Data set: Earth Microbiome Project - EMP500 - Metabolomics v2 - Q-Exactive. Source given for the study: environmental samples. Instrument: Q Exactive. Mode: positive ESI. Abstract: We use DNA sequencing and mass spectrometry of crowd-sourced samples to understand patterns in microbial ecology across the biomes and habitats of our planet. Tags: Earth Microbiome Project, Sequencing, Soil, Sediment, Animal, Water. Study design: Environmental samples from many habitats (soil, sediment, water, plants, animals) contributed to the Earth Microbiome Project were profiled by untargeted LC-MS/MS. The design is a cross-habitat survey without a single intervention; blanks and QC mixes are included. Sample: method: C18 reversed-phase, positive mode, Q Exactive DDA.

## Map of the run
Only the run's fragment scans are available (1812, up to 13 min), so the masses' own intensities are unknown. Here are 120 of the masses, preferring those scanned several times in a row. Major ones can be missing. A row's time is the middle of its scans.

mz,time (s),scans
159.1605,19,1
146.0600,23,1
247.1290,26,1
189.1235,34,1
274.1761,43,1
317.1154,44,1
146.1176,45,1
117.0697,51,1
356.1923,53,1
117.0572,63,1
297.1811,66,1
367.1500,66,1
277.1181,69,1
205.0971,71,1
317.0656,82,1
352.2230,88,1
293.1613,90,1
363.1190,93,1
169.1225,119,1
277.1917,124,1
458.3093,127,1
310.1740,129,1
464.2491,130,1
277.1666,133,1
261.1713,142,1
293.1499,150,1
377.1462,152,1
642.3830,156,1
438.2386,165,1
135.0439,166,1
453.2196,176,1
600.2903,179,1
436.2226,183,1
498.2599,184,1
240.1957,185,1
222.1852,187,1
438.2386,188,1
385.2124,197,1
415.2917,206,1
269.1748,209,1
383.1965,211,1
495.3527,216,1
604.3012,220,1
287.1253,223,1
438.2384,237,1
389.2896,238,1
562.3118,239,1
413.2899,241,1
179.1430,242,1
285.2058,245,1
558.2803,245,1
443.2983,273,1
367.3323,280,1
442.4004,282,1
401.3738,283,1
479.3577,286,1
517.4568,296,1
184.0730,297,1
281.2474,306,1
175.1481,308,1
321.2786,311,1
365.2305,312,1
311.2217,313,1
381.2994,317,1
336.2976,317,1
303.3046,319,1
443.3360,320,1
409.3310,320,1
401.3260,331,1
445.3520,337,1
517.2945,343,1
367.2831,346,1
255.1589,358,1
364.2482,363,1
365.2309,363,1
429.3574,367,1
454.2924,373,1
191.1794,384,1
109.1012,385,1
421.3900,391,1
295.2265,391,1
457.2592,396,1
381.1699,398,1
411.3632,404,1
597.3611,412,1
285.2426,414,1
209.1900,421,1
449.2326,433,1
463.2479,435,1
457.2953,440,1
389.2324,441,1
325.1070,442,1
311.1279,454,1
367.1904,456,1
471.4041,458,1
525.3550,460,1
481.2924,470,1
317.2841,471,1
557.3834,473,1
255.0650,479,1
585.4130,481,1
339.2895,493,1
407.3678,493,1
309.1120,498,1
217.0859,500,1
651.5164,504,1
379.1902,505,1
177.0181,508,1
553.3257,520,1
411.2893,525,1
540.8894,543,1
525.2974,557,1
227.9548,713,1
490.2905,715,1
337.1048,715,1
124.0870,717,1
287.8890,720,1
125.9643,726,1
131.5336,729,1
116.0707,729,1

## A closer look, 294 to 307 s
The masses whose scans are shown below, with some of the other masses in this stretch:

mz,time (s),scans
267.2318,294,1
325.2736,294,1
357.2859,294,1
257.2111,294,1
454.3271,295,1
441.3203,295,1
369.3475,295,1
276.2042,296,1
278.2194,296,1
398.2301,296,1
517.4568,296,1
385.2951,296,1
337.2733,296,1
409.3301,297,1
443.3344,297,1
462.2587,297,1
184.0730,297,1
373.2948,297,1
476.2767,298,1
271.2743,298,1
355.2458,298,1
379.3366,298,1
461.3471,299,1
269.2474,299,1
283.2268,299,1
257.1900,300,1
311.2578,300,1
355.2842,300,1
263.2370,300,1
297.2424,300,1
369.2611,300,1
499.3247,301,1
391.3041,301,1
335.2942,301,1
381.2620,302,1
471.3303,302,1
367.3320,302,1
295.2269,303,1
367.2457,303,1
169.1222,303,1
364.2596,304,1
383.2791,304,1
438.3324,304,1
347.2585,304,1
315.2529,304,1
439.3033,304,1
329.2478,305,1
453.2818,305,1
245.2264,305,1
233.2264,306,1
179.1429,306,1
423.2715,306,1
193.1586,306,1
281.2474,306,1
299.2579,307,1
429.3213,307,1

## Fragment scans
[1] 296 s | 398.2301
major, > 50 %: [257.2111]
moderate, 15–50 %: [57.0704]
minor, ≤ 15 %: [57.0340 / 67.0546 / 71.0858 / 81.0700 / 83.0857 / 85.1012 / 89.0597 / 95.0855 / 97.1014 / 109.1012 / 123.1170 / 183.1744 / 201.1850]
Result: LPE 12:0, C17H36NO7P, [M+H]+; lysophosphatidylethanolamine by its class-specific fragments. The spectrum gives chain length, not branching or attachment site.
Peaks: m/z 57.0340 C3H5O+; m/z 57.0704 C4H9+; m/z 71.0858 C5H11+; m/z 83.0857 C6H11+; m/z 85.1012 C6H13+; m/z 95.0855 C7H11+; m/z 109.1012 C8H13+; m/z 183.1744 C12H23O+; m/z 201.1850 C12H25O2+; m/z 257.2111 C15H29O3+

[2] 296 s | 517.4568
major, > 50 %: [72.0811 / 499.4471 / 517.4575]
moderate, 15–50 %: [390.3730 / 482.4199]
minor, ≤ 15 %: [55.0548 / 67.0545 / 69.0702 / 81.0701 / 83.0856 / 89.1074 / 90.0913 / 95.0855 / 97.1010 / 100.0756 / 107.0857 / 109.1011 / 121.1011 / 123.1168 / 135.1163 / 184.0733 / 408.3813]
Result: Neutral losses: H2O to 499.4471, H2O + NH3 to 482.4199. Ranked ion formulas (unconfirmed): C29H61N2O5+, score 0.80. Top candidate: [M+H]+ of C29H60N2O5. Assuming C29H61N2O5+: peaks explained: 499.4471 C29H59N2O4+, 482.4199 C29H56NO4+, 390.3730 C26H48NO+, 109.1011 C8H13+, 100.0756 C5H10NO+, 97.1010 C7H13+, 95.0855 C7H11+, 90.0913 C4H12NO+, 89.1074 C4H13N2+, 83.0856 C6H11+, 81.0701 C6H9+, 72.0811 C4H10N+, 69.0702 C5H9+, 55.0548 C4H7+.

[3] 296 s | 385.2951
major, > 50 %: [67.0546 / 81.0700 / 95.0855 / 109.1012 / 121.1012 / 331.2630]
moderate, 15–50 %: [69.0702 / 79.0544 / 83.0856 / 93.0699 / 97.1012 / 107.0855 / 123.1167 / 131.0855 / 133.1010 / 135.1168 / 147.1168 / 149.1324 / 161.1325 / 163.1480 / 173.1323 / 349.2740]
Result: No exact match. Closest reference: FA 18:2;O ([M+H]+ 297.2424), shifted by +88.0524 (+C4H8O2). Formula C22H40O5, [M+H]+. Treat the relationship as a lead only.
Peaks: m/z 67.0546 C5H7+; m/z 69.0702 C5H9+; m/z 79.0544 C6H7+; m/z 81.0700 C6H9+; m/z 83.0856 C6H11+; m/z 93.0699 C7H9+; m/z 95.0855 C7H11+; m/z 97.1012 C7H13+; m/z 107.0855 C8H11+; m/z 109.1012 C8H13+; m/z 131.0855 C10H11+; m/z 147.1168 C11H15+; m/z 149.1324 C11H17+; m/z 161.1325 C12H17+; m/z 163.1480 C12H19+; m/z 173.1323 C13H17+; m/z 331.2630 C22H35O2+ (3 H2O lost); m/z 349.2740 C22H37O3+ (2 H2O lost)

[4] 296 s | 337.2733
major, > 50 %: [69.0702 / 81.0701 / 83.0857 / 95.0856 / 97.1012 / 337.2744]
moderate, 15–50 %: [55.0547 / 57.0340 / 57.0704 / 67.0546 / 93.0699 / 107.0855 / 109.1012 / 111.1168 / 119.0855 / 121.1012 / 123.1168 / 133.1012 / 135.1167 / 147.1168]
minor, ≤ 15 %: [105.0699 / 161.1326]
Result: The ion is C21H37O3+.
Peaks: m/z 55.0547 C4H7+; m/z 57.0340 C3H5O+; m/z 57.0704 C4H9+; m/z 67.0546 C5H7+; m/z 69.0702 C5H9+; m/z 81.0701 C6H9+; m/z 83.0857 C6H11+; m/z 93.0699 C7H9+; m/z 95.0856 C7H11+; m/z 97.1012 C7H13+; m/z 105.0699 C8H9+; m/z 107.0855 C8H11+; m/z 109.1012 C8H13+; m/z 111.1168 C8H15+; m/z 119.0855 C9H11+; m/z 147.1168 C11H15+; m/z 161.1326 C12H17+; m/z 337.2744 precursor

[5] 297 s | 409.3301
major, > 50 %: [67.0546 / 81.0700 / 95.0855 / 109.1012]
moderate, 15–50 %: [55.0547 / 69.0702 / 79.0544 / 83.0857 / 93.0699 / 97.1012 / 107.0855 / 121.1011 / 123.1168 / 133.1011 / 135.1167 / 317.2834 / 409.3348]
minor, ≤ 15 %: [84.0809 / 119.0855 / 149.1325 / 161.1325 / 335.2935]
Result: Fragments with one fitting formula: 161.1325 C12H17+, 149.1325 C11H17+, 119.0855 C9H11+, 109.1012 C8H13+, 107.0855 C8H11+, 97.1012 C7H13+, 95.0855 C7H11+, 93.0699 C7H9+, 84.0809 C5H10N+, 83.0857 C6H11+, 81.0700 C6H9+, 79.0544 C6H7+, 69.0702 C5H9+, 67.0546 C5H7+, 55.0547 C4H7+.

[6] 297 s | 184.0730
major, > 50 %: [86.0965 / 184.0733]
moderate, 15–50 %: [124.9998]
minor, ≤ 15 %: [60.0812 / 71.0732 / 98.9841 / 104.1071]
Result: The ion is C5H15NO4P+.
Peaks: m/z 60.0812 C3H10N+; m/z 86.0965 C5H12N+ (H3PO4 lost); m/z 98.9841 H4O4P+ (C5H11N lost); m/z 124.9998 C2H6O4P+ (C3H9N lost); m/z 184.0733 precursor

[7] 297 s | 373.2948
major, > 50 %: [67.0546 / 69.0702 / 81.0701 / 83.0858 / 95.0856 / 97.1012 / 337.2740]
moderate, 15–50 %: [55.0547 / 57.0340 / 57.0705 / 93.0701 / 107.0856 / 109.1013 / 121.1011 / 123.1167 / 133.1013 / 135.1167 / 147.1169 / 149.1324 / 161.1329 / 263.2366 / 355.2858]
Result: A weak lead: MG 18:1;O, C21H40O5, [M+H]+.
Peaks: m/z 55.0547 C4H7+; m/z 57.0340 C3H5O+; m/z 57.0705 C4H9+; m/z 67.0546 C5H7+; m/z 69.0702 C5H9+; m/z 81.0701 C6H9+; m/z 83.0858 C6H11+; m/z 93.0701 C7H9+; m/z 95.0856 C7H11+; m/z 97.1012 C7H13+; m/z 107.0856 C8H11+; m/z 109.1013 C8H13+; m/z 147.1169 C11H15+; m/z 149.1324 C11H17+; m/z 161.1329 C12H17+; m/z 263.2366 C18H31O+; m/z 337.2740 C21H37O3+ (2 H2O lost)

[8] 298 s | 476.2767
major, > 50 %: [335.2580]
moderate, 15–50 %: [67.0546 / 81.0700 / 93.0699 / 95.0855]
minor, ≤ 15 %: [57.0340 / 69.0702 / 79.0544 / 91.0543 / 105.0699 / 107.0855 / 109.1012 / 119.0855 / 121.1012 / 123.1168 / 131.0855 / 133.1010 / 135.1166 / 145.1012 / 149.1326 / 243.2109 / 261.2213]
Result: Level 3: LPE 18:3 | C23H42NO7P | [M+H]+. The chain is known only by its carbons and double bonds.
Peaks: m/z 57.0340 C3H5O+; m/z 67.0546 C5H7+; m/z 69.0702 C5H9+; m/z 79.0544 C6H7+; m/z 81.0700 C6H9+; m/z 91.0543 C7H7+; m/z 93.0699 C7H9+; m/z 95.0855 C7H11+; m/z 105.0699 C8H9+; m/z 107.0855 C8H11+; m/z 109.1012 C8H13+; m/z 119.0855 C9H11+; m/z 131.0855 C10H11+; m/z 145.1012 C11H13+; m/z 149.1326 C11H17+; m/z 243.2109 C18H27+; m/z 261.2213 C18H29O+; m/z 335.2580 C21H35O3+

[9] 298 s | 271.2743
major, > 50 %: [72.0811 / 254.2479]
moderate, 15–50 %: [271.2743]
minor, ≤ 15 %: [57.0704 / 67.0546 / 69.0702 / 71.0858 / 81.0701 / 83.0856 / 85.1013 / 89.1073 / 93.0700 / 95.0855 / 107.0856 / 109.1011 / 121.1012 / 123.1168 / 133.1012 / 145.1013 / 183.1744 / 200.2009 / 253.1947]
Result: C16H35N2O+; most likely C16H34N2O as [M+H]+. No structure assigned. Likely class: Fatty Acyls.
Peaks: m/z 57.0704 C4H9+; m/z 67.0546 C5H7+; m/z 71.0858 C5H11+; m/z 72.0811 C4H10N+; m/z 81.0701 C6H9+; m/z 83.0856 C6H11+; m/z 95.0855 C7H11+; m/z 109.1011 C8H13+; m/z 183.1744 C12H23O+ (C4H12N2 lost); m/z 254.2479 C16H32NO+ (NH3 lost); m/z 271.2743 precursor

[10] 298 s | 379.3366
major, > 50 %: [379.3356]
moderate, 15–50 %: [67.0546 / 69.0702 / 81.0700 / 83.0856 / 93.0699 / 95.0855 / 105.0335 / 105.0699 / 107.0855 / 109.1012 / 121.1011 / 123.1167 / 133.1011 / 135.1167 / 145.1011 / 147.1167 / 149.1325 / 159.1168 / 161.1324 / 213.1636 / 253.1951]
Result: Ion formula probably C28H43+.
Peaks: m/z 67.0546 C5H7+; m/z 69.0702 C5H9+; m/z 81.0700 C6H9+; m/z 83.0856 C6H11+; m/z 93.0699 C7H9+; m/z 95.0855 C7H11+; m/z 105.0699 C8H9+; m/z 107.0855 C8H11+; m/z 109.1012 C8H13+; m/z 145.1011 C11H13+; m/z 147.1167 C11H15+; m/z 149.1325 C11H17+; m/z 159.1168 C12H15+; m/z 161.1324 C12H17+; m/z 213.1636 C16H21+; m/z 253.1951 C19H25+; m/z 379.3356 precursor

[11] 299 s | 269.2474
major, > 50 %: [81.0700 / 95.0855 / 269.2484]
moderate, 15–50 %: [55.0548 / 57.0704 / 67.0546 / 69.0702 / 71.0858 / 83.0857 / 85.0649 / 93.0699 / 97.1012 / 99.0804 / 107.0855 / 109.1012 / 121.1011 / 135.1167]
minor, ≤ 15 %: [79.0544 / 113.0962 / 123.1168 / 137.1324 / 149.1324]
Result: The ion is C17H33O2+.
Peaks: m/z 55.0548 C4H7+; m/z 57.0704 C4H9+; m/z 67.0546 C5H7+; m/z 69.0702 C5H9+; m/z 71.0858 C5H11+; m/z 79.0544 C6H7+; m/z 81.0700 C6H9+; m/z 83.0857 C6H11+; m/z 85.0649 C5H9O+; m/z 93.0699 C7H9+; m/z 95.0855 C7H11+; m/z 97.1012 C7H13+; m/z 99.0804 C6H11O+; m/z 107.0855 C8H11+; m/z 109.1012 C8H13+; m/z 113.0962 C7H13O+; m/z 137.1324 C10H17+; m/z 269.2484 precursor

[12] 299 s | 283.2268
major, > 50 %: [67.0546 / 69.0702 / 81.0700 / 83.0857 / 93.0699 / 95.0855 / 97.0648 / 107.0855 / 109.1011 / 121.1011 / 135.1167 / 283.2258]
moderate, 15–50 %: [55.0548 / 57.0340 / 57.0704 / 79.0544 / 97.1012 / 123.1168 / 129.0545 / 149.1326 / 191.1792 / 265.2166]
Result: C17H31O3+; most likely C17H32O4 as [M+H-H2O]+. No structure assigned. Likely class: Glycerolipids.
Peaks: m/z 55.0548 C4H7+; m/z 57.0340 C3H5O+; m/z 57.0704 C4H9+; m/z 67.0546 C5H7+; m/z 69.0702 C5H9+; m/z 79.0544 C6H7+; m/z 81.0700 C6H9+; m/z 83.0857 C6H11+; m/z 93.0699 C7H9+; m/z 95.0855 C7H11+; m/z 97.0648 C6H9O+; m/z 97.1012 C7H13+; m/z 107.0855 C8H11+; m/z 109.1011 C8H13+; m/z 129.0545 C6H9O3+; m/z 149.1326 C11H17+; m/z 191.1792 C14H23+ (C3H8O3 lost); m/z 265.2166 C17H29O2+ (H2O lost); m/z 283.2258 precursor

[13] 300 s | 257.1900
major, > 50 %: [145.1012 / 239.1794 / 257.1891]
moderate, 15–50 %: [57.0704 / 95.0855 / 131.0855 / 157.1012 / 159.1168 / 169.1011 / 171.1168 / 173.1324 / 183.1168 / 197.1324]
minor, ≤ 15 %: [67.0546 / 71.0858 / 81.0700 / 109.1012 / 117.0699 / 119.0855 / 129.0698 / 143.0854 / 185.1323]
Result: The ion is C18H25O+.
Peaks: m/z 57.0704 C4H9+; m/z 67.0546 C5H7+; m/z 71.0858 C5H11+; m/z 81.0700 C6H9+; m/z 95.0855 C7H11+; m/z 109.1012 C8H13+; m/z 117.0699 C9H9+; m/z 119.0855 C9H11+; m/z 129.0698 C10H9+; m/z 131.0855 C10H11+; m/z 143.0854 C11H11+; m/z 145.1012 C11H13+; m/z 157.1012 C12H13+; m/z 159.1168 C12H15+ (C6H10O lost); m/z 169.1011 C13H13+ (C5H12O lost); m/z 171.1168 C13H15+ (C5H10O lost); m/z 173.1324 C13H17+ (C5H8O lost); m/z 183.1168 C14H15+ (C4H10O lost); m/z 185.1323 C14H17+ (C4H8O lost); m/z 197.1324 C15H17+ (C3H8O lost); m/z 239.1794 C18H23+ (H2O lost); m/z 257.1891 precursor

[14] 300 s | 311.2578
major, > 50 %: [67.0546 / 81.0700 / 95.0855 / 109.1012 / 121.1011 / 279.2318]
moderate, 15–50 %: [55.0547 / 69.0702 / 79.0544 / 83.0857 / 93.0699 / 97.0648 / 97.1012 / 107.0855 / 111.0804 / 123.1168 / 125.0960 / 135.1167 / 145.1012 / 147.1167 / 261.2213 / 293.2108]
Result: A weak lead: FA 18:2;O methyl ester, C19H34O3, [M+H]+.
Peaks: m/z 55.0547 C4H7+; m/z 67.0546 C5H7+; m/z 69.0702 C5H9+; m/z 79.0544 C6H7+; m/z 81.0700 C6H9+; m/z 83.0857 C6H11+; m/z 93.0699 C7H9+; m/z 95.0855 C7H11+; m/z 97.0648 C6H9O+; m/z 97.1012 C7H13+; m/z 107.0855 C8H11+; m/z 109.1012 C8H13+; m/z 111.0804 C7H11O+; m/z 125.0960 C8H13O+; m/z 145.1012 C11H13+; m/z 147.1167 C11H15+; m/z 261.2213 C18H29O+; m/z 279.2318 C18H31O2+ (CH4O lost)

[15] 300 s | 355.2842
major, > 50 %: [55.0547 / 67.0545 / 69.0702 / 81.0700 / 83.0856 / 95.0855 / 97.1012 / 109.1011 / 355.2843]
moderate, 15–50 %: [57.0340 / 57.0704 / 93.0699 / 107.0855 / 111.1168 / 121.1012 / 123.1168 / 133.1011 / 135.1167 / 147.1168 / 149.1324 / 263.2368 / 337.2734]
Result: Comes out with scan 7, and together they fit one molecule, C21H40O5, as [M+H]+ there and [M+H-H2O]+ here. That would make the ion C21H39O4+.
Peaks: m/z 55.0547 C4H7+; m/z 57.0340 C3H5O+; m/z 57.0704 C4H9+; m/z 67.0545 C5H7+; m/z 69.0702 C5H9+; m/z 81.0700 C6H9+; m/z 83.0856 C6H11+; m/z 93.0699 C7H9+; m/z 95.0855 C7H11+; m/z 97.1012 C7H13+; m/z 107.0855 C8H11+; m/z 109.1011 C8H13+; m/z 111.1168 C8H15+; m/z 147.1168 C11H15+; m/z 149.1324 C11H17+; m/z 263.2368 C18H31O+ (C3H8O3 lost); m/z 337.2734 C21H37O3+ (H2O lost); m/z 355.2843 precursor

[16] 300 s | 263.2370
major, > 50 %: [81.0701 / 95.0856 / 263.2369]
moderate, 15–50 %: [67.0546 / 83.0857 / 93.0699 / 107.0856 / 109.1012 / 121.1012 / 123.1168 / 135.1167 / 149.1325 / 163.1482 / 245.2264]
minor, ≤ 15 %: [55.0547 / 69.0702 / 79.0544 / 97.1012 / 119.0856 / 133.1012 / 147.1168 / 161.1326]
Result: The ion is C18H31O+. Likely class: Fatty Acyls.
Peaks: m/z 55.0547 C4H7+; m/z 67.0546 C5H7+; m/z 69.0702 C5H9+; m/z 79.0544 C6H7+; m/z 81.0701 C6H9+; m/z 83.0857 C6H11+; m/z 93.0699 C7H9+; m/z 95.0856 C7H11+; m/z 97.1012 C7H13+; m/z 107.0856 C8H11+; m/z 109.1012 C8H13+; m/z 119.0856 C9H11+; m/z 147.1168 C11H15+; m/z 149.1325 C11H17+; m/z 161.1326 C12H17+; m/z 163.1482 C12H19+; m/z 245.2264 C18H29+ (H2O lost); m/z 263.2369 precursor

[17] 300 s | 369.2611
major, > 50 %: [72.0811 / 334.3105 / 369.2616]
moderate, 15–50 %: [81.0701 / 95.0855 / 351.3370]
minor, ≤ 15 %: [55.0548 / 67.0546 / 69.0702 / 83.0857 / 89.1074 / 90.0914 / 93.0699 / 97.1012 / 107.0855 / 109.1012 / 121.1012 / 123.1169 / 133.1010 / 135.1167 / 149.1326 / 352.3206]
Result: The ion is C19H38NaO5+. Another ion of the same compound would help confirm this.

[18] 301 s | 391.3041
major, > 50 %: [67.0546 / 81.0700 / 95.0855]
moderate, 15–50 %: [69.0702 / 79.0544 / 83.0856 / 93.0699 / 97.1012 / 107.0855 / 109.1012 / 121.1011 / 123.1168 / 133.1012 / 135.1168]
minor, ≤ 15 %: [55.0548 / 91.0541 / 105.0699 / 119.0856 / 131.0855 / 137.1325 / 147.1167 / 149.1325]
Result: Ion formula probably C24H40NO3+. The selected precursor is its M+1 isotope peak.

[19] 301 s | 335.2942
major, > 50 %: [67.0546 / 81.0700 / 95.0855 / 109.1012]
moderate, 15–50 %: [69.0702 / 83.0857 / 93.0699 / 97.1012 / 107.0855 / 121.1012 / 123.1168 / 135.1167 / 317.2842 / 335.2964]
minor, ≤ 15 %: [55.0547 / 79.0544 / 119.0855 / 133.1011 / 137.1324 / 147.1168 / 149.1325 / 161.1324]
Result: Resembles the [M+H]+ spectrum of FA 18:3 ethyl ester (m/z 307.2632); the precursor differs by +C2H4. Ion C22H39O2+, neutral C22H38O2. Reads as C2H4 more (chain two carbons longer, or two methyls).
Peaks: m/z 55.0547 C4H7+; m/z 67.0546 C5H7+; m/z 69.0702 C5H9+; m/z 79.0544 C6H7+; m/z 81.0700 C6H9+; m/z 83.0857 C6H11+; m/z 93.0699 C7H9+; m/z 95.0855 C7H11+; m/z 97.1012 C7H13+; m/z 107.0855 C8H11+; m/z 109.1012 C8H13+; m/z 119.0855 C9H11+; m/z 137.1324 C10H17+; m/z 147.1168 C11H15+; m/z 149.1325 C11H17+; m/z 161.1324 C12H17+; m/z 335.2964 precursor

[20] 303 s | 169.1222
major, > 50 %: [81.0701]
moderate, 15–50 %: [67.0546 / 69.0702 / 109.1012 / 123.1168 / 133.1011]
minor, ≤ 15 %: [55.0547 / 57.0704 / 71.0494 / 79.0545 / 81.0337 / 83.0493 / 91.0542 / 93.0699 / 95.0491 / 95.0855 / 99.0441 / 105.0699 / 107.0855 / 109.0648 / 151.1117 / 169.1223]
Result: The ion is C10H17O2+.
Peaks: m/z 55.0547 C4H7+; m/z 57.0704 C4H9+; m/z 67.0546 C5H7+; m/z 69.0702 C5H9+; m/z 71.0494 C4H7O+ (C6H10O lost); m/z 79.0545 C6H7+ (C4H10O2 lost); m/z 81.0337 C5H5O+ (C5H12O lost); m/z 81.0701 C6H9+ (C4H8O2 lost); m/z 83.0493 C5H7O+ (C5H10O lost); m/z 91.0542 C7H7+; m/z 93.0699 C7H9+ (C3H8O2 lost); m/z 95.0491 C6H7O+ (C4H10O lost); m/z 95.0855 C7H11+ (C3H6O2 lost); m/z 99.0441 C5H7O2+ (C5H10 lost); m/z 105.0699 C8H9+; m/z 107.0855 C8H11+ (C2H6O2 lost); m/z 109.0648 C7H9O+ (C3H8O lost); m/z 109.1012 C8H13+ (C2H4O2 lost); m/z 151.1117 C10H15O+ (H2O lost); m/z 169.1223 precursor

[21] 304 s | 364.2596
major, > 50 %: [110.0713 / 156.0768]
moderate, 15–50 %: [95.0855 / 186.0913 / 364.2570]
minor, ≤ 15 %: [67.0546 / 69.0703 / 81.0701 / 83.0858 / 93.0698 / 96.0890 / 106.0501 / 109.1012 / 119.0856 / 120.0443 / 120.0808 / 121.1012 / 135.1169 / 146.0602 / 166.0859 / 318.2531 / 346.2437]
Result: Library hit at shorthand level: FA 14:1 amide of histidine | C20H33N3O3 | [M+H]+. Double-bond position and branching are not determined.
Peaks: m/z 67.0546 C5H7+; m/z 69.0703 C5H9+; m/z 81.0701 C6H9+; m/z 83.0858 C6H11+; m/z 93.0698 C7H9+; m/z 95.0855 C7H11+; m/z 106.0501 C3H8NO3+; m/z 109.1012 C8H13+; m/z 110.0713 C5H8N3+; m/z 119.0856 C9H11+; m/z 120.0443 C7H6NO+; m/z 120.0808 C8H10N+; m/z 146.0602 C9H8NO+; m/z 156.0768 C6H10N3O2+; m/z 166.0859 C9H12NO2+; m/z 186.0913 C12H12NO+; m/z 318.2531 C19H32N3O+ (CH2O2 lost); m/z 364.2570 precursor

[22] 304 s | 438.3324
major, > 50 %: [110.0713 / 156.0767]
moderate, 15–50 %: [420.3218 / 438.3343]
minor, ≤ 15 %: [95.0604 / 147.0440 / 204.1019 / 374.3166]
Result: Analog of C16:0 N-Acyl Histidine (CCCCCCCCCCCCCCCC(=O)NC(Cc1c[nH]cn1)C(=O)O); mass difference +44.0262, +C2H4O. Formula C24H43N3O4, [M+H]+.
Peaks: m/z 95.0604 C5H7N2+; m/z 110.0713 C5H8N3+; m/z 156.0767 C6H10N3O2+; m/z 420.3218 C24H42N3O3+ (H2O lost); m/z 438.3343 precursor

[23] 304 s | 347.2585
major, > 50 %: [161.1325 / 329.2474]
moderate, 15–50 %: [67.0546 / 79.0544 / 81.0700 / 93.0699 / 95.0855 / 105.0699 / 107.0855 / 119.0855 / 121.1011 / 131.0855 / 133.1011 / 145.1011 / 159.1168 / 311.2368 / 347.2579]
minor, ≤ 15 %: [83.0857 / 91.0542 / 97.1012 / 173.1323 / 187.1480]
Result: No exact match. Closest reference: FA 18:2;O3 ([M+H-2H2O]+ 293.2111), shifted by +54.0470 (+C4H6). Ion formula C22H35O3+. The link is tentative.
Peaks: m/z 67.0546 C5H7+; m/z 79.0544 C6H7+; m/z 81.0700 C6H9+; m/z 83.0857 C6H11+; m/z 91.0542 C7H7+; m/z 93.0699 C7H9+; m/z 95.0855 C7H11+; m/z 97.1012 C7H13+; m/z 105.0699 C8H9+; m/z 107.0855 C8H11+; m/z 119.0855 C9H11+; m/z 131.0855 C10H11+; m/z 145.1011 C11H13+; m/z 159.1168 C12H15+; m/z 161.1325 C12H17+; m/z 173.1323 C13H17+; m/z 187.1480 C14H19+; m/z 311.2368 C22H31O+ (2 H2O lost); m/z 329.2474 C22H33O2+ (H2O lost); m/z 347.2579 precursor

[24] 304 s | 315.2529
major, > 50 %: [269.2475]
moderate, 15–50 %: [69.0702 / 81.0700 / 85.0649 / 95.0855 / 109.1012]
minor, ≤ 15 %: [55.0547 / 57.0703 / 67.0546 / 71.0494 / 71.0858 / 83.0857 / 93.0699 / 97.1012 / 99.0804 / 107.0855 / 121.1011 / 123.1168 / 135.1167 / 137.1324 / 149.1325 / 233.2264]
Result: C18H35O4+; most likely C18H34O4 as [M+H]+. No structure assigned.
Peaks: m/z 55.0547 C4H7+; m/z 57.0703 C4H9+; m/z 67.0546 C5H7+; m/z 69.0702 C5H9+; m/z 71.0494 C4H7O+; m/z 71.0858 C5H11+; m/z 81.0700 C6H9+; m/z 83.0857 C6H11+; m/z 85.0649 C5H9O+; m/z 93.0699 C7H9+; m/z 95.0855 C7H11+; m/z 97.1012 C7H13+; m/z 99.0804 C6H11O+; m/z 107.0855 C8H11+; m/z 109.1012 C8H13+; m/z 137.1324 C10H17+; m/z 149.1325 C11H17+; m/z 233.2264 C17H29+; m/z 269.2475 C17H33O2+ (CH2O2 lost)

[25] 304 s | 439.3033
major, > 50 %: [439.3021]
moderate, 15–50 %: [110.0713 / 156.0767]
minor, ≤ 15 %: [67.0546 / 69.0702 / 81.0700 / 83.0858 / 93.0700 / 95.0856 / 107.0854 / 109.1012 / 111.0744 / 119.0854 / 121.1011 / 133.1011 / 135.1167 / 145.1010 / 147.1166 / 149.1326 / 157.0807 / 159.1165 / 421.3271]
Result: Fragments with one fitting formula: 159.1165 C12H15+, 156.0767 C6H10N3O2+, 149.1326 C11H17+, 147.1166 C11H15+, 145.1010 C11H13+, 119.0854 C9H11+, 110.0713 C5H8N3+, 109.1012 C8H13+, 107.0854 C8H11+, 95.0856 C7H11+, 93.0700 C7H9+, 83.0858 C6H11+, 81.0700 C6H9+, 69.0702 C5H9+, 67.0546 C5H7+. Possible markers: 110.0713 (histidine immonium).

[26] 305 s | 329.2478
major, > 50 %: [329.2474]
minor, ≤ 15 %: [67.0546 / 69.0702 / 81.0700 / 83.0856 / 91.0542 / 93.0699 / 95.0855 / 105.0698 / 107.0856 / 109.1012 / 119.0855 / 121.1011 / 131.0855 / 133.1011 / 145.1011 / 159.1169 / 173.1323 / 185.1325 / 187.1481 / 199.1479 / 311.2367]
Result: The ion is C22H33O2+.
Peaks: m/z 67.0546 C5H7+; m/z 69.0702 C5H9+; m/z 81.0700 C6H9+; m/z 83.0856 C6H11+; m/z 91.0542 C7H7+; m/z 93.0699 C7H9+; m/z 95.0855 C7H11+; m/z 105.0698 C8H9+; m/z 107.0856 C8H11+; m/z 109.1012 C8H13+; m/z 119.0855 C9H11+; m/z 131.0855 C10H11+; m/z 145.1011 C11H13+; m/z 159.1169 C12H15+; m/z 173.1323 C13H17+; m/z 185.1325 C14H17+; m/z 187.1481 C14H19+; m/z 199.1479 C15H19+; m/z 311.2367 C22H31O+ (H2O lost); m/z 329.2474 precursor

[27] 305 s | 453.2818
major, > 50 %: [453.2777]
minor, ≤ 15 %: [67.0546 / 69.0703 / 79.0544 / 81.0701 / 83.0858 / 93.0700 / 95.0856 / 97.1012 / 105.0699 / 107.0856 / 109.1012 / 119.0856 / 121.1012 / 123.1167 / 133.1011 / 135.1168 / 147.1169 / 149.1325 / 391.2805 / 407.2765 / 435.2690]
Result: Neutral losses: CH2O2 to 407.2765. Fragments with one fitting formula: 149.1325 C11H17+, 147.1169 C11H15+, 119.0856 C9H11+, 109.1012 C8H13+, 107.0856 C8H11+, 105.0699 C8H9+, 97.1012 C7H13+, 95.0856 C7H11+, 93.0700 C7H9+, 83.0858 C6H11+, 81.0701 C6H9+, 79.0544 C6H7+, 69.0703 C5H9+, 67.0546 C5H7+. Ranked ion formulas (unconfirmed): C23H42NaO7+, score 0.48.

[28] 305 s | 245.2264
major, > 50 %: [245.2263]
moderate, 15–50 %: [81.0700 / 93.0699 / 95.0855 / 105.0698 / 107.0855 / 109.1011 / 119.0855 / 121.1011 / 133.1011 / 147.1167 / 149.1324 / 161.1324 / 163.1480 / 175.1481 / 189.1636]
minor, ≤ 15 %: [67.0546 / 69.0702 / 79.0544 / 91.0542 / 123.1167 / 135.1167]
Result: The ion is C18H29+.
Peaks: m/z 67.0546 C5H7+; m/z 69.0702 C5H9+; m/z 79.0544 C6H7+; m/z 81.0700 C6H9+; m/z 91.0542 C7H7+; m/z 93.0699 C7H9+; m/z 95.0855 C7H11+; m/z 105.0698 C8H9+; m/z 107.0855 C8H11+; m/z 109.1011 C8H13+; m/z 119.0855 C9H11+; m/z 147.1167 C11H15+ (C7H14 lost); m/z 149.1324 C11H17+ (C7H12 lost); m/z 161.1324 C12H17+ (C6H12 lost); m/z 163.1480 C12H19+ (C6H10 lost); m/z 175.1481 C13H19+ (C5H10 lost); m/z 189.1636 C14H21+ (C4H8 lost); m/z 245.2263 precursor

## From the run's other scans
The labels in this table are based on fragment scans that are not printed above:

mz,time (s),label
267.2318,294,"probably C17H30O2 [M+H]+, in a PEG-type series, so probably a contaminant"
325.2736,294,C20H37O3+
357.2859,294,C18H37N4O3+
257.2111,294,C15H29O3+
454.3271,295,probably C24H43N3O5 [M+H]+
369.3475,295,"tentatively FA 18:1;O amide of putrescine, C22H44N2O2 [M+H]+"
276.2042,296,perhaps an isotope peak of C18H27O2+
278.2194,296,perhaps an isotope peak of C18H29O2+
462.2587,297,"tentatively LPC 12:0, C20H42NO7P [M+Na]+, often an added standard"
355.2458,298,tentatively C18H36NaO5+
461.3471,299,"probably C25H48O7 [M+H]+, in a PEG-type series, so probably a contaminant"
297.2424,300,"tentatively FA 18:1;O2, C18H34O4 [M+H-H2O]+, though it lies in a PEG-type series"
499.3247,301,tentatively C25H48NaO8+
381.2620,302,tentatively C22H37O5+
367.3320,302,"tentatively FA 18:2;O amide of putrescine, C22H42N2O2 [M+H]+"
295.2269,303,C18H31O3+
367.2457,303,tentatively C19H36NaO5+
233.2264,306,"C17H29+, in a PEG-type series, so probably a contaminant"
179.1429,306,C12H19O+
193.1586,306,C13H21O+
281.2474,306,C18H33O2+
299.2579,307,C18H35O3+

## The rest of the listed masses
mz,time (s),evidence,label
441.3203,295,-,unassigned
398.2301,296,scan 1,"LPE 12:0, C17H36NO7P [M+H]+"
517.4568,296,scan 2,unassigned
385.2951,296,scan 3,"probably C22H40O5 [M+H]+, in a PEG-type series, so probably a contaminant"
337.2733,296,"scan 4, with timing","probably [M+H-2H2O]+ of the molecule that gives 373.2948 (tentatively MG 18:1;O), though it lies in a PEG-type series"
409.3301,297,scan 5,unassigned
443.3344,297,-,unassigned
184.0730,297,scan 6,C5H15NO4P+
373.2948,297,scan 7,"tentatively MG 18:1;O, C21H40O5 [M+H]+, though it lies in a PEG-type series"
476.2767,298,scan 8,"LPE 18:3, C23H42NO7P [M+H]+"
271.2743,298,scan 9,probably C16H34N2O [M+H]+
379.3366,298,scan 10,tentatively C28H43+
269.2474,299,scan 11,C17H33O2+
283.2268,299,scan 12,probably C17H32O4 [M+H-H2O]+
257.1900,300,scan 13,C18H25O+
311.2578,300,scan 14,"tentatively FA 18:2;O methyl ester, C19H34O3 [M+H]+, though it lies in a PEG-type series"
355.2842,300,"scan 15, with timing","probably [M+H-H2O]+ of the molecule that gives 373.2948 (tentatively MG 18:1;O), though it lies in a PEG-type series"
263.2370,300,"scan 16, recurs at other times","C18H31O+ (perhaps background, or a peak's tail)"
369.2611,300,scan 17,probably C19H38NaO5+
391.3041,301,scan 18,perhaps an isotope peak of C24H40NO3+
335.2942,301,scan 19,probably C22H38O2 [M+H]+
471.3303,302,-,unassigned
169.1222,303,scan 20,C10H17O2+
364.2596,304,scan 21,"putatively FA 14:1 amide of histidine, C20H33N3O3 [M+H]+"
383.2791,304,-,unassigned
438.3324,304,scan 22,probably C24H43N3O4 [M+H]+
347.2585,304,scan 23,C22H35O3+
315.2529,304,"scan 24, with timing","probably [M+H]+ of the molecule that gives 297.2424 (tentatively FA 18:1;O2), though it lies in a PEG-type series"
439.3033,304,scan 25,unassigned
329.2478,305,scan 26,C22H33O2+
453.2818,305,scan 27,unassigned
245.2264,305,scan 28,C18H29+
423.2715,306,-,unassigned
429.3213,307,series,"likely a PEG-type polymer or detergent, in a series 44.026 Da apart in neutral mass"

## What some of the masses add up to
- At 297 s, 3 masses probably come from one molecule, tentatively MG 18:1;O (C21H40O5), though it lies in a PEG-type series: 373.2948 [M+H]+, 355.2842 [M+H-H2O]+ and 337.2733 [M+H-2H2O]+.
- At 300 s, 2 masses probably come from one molecule, tentatively FA 18:1;O2 (C18H34O4), though it lies in a PEG-type series: 297.2424 [M+H-H2O]+ and 315.2529 [M+H]+.